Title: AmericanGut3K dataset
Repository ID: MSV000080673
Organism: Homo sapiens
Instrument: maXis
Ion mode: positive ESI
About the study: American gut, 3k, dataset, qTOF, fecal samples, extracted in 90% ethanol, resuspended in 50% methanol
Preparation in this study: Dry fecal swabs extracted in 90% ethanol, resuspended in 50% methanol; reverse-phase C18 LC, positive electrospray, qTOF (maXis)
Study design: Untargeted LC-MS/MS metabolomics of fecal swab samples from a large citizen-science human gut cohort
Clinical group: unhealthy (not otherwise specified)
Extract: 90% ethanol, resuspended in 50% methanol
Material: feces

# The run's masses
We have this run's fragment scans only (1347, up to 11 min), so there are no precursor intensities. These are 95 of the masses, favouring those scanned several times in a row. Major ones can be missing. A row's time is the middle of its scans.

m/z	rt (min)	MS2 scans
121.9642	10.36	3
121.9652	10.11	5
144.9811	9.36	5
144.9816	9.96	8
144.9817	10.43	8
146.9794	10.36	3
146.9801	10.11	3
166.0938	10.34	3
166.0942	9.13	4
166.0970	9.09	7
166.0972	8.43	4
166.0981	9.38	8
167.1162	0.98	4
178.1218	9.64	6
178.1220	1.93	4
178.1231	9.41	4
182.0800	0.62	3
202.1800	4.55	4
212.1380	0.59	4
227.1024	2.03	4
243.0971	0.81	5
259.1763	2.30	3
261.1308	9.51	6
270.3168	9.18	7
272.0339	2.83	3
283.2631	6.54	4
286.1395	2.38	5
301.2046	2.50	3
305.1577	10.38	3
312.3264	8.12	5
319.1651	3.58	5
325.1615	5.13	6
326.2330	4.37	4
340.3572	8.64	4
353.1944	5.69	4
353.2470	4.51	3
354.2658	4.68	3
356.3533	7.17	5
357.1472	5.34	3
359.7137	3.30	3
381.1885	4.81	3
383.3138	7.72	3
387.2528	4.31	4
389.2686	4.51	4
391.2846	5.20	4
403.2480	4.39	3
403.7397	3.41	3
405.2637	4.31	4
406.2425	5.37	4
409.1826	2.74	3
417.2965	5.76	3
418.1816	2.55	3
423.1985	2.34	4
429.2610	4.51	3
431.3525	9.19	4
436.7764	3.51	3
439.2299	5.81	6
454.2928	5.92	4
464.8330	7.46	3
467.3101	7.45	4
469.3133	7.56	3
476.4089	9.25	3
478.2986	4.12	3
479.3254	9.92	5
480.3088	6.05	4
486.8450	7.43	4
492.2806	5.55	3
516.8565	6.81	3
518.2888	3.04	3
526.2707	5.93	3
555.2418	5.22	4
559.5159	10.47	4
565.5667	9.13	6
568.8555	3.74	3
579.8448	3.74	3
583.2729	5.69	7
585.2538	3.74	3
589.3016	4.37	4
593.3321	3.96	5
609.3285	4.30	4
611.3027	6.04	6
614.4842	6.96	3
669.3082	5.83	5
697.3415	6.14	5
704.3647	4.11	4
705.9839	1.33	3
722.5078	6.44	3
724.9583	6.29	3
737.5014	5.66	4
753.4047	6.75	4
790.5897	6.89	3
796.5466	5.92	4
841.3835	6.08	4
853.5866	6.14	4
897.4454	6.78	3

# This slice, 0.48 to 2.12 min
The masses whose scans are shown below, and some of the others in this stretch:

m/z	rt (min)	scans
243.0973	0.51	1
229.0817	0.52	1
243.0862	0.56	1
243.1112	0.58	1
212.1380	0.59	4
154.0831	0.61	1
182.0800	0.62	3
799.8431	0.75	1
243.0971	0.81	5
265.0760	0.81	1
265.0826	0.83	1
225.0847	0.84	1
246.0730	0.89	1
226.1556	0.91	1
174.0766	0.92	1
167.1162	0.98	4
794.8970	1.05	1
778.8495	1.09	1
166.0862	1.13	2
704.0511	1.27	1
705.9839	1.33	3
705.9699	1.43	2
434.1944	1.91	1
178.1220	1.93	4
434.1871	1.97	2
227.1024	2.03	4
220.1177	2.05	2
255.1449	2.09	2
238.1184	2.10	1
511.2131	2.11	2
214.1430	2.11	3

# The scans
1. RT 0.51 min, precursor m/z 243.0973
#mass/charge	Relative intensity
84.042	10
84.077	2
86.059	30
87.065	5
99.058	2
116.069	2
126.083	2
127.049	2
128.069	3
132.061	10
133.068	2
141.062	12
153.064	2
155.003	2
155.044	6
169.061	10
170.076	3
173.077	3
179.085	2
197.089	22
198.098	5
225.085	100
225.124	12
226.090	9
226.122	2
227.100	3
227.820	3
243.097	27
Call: Losses from the precursor: H2O to 225.085. Best ion formula, uncertain: C10H15N2O5+. This scan alone may not settle the call.
Chance of each structure for C10H14N2O5 [M+H]+:
  Thymidine, Cc1cn(C2CC(O)C(CO)O2)c(=O)[nH]c1=O (0.18)
  none of these (0.82)

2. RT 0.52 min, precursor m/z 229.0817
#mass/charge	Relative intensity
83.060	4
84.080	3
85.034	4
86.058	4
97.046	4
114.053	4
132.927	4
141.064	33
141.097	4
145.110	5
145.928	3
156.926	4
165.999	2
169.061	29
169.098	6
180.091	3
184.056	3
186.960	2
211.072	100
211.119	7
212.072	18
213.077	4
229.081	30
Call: Losses from the precursor: H2O to 211.072, C2H4O2 to 169.061. Likely formula C9H12N2O5 ([M+H]+, ion C9H13N2O5+).

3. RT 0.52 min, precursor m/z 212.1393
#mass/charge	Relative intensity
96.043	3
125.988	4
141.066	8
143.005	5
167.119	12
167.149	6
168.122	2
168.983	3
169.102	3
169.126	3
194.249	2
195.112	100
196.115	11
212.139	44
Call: Losses from the precursor: NH3 to 195.112. Composition C10H18N3O2+; not identified further. This scan alone may not settle the call.
Chance of each structure for C10H17N3O2 [M+H]+:
  NCCCC1NC(=O)C2CCCN2C1=O (0.25)
  none of these (0.75)

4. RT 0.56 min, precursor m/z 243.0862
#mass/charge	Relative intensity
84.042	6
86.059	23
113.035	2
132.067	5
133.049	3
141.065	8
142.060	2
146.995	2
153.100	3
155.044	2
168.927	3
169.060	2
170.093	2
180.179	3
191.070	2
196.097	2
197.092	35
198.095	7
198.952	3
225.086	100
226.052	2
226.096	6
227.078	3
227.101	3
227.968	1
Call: Small ions: 141.065 C6H9N2O2+, 86.059 C4H8NO+.

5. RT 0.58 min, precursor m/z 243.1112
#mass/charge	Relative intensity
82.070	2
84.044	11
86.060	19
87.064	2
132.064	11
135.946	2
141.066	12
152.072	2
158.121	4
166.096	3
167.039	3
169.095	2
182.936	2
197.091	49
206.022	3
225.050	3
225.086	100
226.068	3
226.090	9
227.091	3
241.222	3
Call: Small ions: 86.060 C4H8NO+, 84.044 C4H6NO+.

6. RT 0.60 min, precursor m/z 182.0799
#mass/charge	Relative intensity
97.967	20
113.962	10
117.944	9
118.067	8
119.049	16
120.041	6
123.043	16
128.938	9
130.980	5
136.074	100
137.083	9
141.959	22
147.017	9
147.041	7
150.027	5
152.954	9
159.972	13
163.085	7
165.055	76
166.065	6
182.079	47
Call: Losses from the precursor: CH2O2 to 136.074. Best ion formula, uncertain: C9H12NO3+. This scan alone may not settle the call.

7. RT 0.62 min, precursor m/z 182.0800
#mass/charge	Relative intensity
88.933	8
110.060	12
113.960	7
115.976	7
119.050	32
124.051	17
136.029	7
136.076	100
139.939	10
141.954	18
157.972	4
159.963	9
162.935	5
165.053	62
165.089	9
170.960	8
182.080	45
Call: Losses from the precursor: NH3 to 165.053. Likely formula C9H11NO3 ([M+H]+, ion C9H12NO3+).
Chance of each structure for C9H11NO3 [M+H]+:
  Tyrosine, NC(Cc1ccc(O)cc1)C(=O)O (0.29)
  o-Tyrosine, NC(Cc1ccccc1O)C(=O)O (0.05)
  3-Hydroxyphenylalanine, NC(Cc1cccc(O)c1)C(=O)O (0.03)
  none of these (0.63)

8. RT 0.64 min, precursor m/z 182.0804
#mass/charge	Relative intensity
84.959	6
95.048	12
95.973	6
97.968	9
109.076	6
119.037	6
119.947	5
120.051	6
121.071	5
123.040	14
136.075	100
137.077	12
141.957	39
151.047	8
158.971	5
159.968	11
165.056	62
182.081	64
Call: Losses from the precursor: CH2O2 to 136.075. Composition C9H12NO3+; not identified further. This scan alone may not settle the call.

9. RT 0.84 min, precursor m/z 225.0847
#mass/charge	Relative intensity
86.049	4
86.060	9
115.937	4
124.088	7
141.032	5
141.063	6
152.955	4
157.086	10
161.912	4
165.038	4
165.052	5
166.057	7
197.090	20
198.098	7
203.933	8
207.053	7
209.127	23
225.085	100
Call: Losses from the precursor: CO to 197.090. Small ions: 157.086 C8H13O3+, 86.060 C4H8NO+.

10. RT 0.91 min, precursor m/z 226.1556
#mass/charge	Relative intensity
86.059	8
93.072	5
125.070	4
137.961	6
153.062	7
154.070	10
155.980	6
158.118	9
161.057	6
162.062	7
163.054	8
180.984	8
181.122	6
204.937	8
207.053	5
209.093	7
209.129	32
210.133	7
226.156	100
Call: Losses from the precursor: NH3 to 209.129. Composition C11H20N3O2+; not identified further. This scan alone may not settle the call.

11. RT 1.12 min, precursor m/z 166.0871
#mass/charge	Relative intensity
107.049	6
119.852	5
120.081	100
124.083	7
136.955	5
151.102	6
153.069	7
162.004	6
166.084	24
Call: Losses from the precursor: CH2O2 to 120.081. Tentatively Phenylalanine, NC(Cc1ccccc1)C(=O)O (C9H11NO2, [M+H]+).
Chance of each structure for C9H11NO2 [M+H]+:
  Phenylalanine, NC(Cc1ccccc1)C(=O)O (0.52)
  none of these (0.48)

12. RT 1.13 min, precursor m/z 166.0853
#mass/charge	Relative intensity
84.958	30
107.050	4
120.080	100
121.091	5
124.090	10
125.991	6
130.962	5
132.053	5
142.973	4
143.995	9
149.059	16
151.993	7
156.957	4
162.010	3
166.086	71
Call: Losses from the precursor: NH3 to 149.059, CH2O2 to 120.080. Best ion formula, uncertain: C9H12NO2+. This scan alone may not settle the call.
Chance of each structure for C9H11NO2 [M+H]+:
  Phenylalanine, NC(Cc1ccccc1)C(=O)O (0.38)
  none of these (0.62)

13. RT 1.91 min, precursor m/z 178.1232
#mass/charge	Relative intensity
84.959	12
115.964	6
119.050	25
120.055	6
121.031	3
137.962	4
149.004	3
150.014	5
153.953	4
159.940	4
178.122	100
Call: Losses from the precursor: C3H9N to 119.050. Composition C11H16NO+; not identified further. This scan alone may not settle the call.

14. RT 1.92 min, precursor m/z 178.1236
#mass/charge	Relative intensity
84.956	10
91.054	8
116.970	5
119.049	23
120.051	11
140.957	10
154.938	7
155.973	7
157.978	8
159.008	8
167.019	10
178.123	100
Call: Losses from the precursor: C3H9N to 119.049. Composition C11H16NO+; not identified further. This scan alone may not settle the call.

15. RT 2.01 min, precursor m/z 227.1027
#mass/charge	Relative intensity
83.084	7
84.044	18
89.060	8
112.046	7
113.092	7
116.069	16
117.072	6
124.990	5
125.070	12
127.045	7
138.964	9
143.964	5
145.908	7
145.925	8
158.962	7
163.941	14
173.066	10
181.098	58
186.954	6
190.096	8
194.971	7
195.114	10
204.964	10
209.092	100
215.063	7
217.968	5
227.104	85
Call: Losses from the precursor: H2O to 209.092, CH2O2 to 181.098. Small ions: 89.060 C4H9O2+, 84.044 C4H6NO+. Tentative formulas, best first: C10H15N2O4+ 0.88. Top candidate: [M+H]+ of C10H14N2O4. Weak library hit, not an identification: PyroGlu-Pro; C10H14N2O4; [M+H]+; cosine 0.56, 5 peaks.

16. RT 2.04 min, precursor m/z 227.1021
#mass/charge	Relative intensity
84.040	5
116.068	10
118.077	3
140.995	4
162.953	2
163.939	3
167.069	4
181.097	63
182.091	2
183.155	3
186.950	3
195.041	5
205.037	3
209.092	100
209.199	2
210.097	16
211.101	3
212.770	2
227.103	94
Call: Losses from the precursor: H2O to 209.092, CH2O2 to 181.097. Likely formula C10H14N2O4 ([M+H]+, ion C10H15N2O4+). This scan alone may not settle the call.

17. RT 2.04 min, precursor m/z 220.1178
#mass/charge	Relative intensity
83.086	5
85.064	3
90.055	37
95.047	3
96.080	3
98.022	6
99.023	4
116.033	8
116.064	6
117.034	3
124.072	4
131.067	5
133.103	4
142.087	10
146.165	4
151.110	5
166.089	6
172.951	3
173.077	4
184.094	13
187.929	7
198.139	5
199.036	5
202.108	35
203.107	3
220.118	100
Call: [M+H]+ of C9H17NO5, probably pantothenic acid, CC(C)(CO)C(O)C(=O)NCCC(=O)O. Class: Organooxygen compounds. This scan alone may not settle the call.
Chance of each structure for C9H17NO5 [M+H]+:
  pantothenic acid, CC(C)(CO)C(O)C(=O)NCCC(=O)O (0.86)
  none of these (0.14)

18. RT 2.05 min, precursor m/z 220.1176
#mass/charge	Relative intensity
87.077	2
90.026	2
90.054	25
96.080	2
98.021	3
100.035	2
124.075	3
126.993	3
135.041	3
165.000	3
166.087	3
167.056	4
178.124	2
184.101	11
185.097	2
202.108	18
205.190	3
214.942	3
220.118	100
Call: [M+H]+ of C9H17NO5, probably pantothenic acid, CC(C)(CO)C(O)C(=O)NCCC(=O)O. This scan alone may not settle the call.
Chance of each structure for C9H17NO5 [M+H]+:
  pantothenic acid, CC(C)(CO)C(O)C(=O)NCCC(=O)O (0.87)
  none of these (0.13)

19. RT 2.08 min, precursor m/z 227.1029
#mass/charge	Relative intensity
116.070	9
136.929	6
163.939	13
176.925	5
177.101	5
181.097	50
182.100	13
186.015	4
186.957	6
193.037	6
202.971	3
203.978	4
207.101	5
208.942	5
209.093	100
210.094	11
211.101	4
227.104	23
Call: Losses from the precursor: H2O to 209.093, CH2O2 to 181.097. Likely formula C10H14N2O4 ([M+H]+, ion C10H15N2O4+). This scan alone may not settle the call.
Chance of each structure for C10H14N2O4 [M+H]+:
  PyroGlu-Pro, O=C1CCC(C(=O)N2CCCC2C(=O)O)N1 (0.29)
  none of these (0.71)

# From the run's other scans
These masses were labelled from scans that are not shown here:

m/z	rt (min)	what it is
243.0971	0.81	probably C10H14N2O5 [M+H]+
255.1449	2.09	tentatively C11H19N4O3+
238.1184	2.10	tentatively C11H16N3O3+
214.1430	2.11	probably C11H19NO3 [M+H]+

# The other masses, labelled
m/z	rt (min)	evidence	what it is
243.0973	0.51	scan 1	tentatively C10H15N2O5+
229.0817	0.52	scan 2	probably C9H12N2O5 [M+H]+
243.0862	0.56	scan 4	unlabelled
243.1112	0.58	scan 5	unlabelled
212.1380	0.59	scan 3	probably C10H18N3O2+
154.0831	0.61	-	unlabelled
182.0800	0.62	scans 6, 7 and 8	probably C9H11NO3 [M+H]+
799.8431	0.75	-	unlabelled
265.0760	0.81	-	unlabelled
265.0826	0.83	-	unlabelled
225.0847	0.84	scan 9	unlabelled
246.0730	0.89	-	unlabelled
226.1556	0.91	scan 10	probably C11H20N3O2+
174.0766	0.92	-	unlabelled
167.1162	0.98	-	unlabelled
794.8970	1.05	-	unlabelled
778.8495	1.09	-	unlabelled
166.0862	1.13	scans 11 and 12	tentatively Phenylalanine, C9H11NO2 [M+H]+
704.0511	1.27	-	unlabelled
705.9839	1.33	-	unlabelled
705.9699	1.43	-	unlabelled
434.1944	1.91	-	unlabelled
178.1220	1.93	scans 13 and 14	probably C11H16NO+
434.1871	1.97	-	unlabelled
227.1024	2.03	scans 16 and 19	probably C10H14N2O4 [M+H]+
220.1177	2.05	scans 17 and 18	likely pantothenic acid, C9H17NO5 [M+H]+
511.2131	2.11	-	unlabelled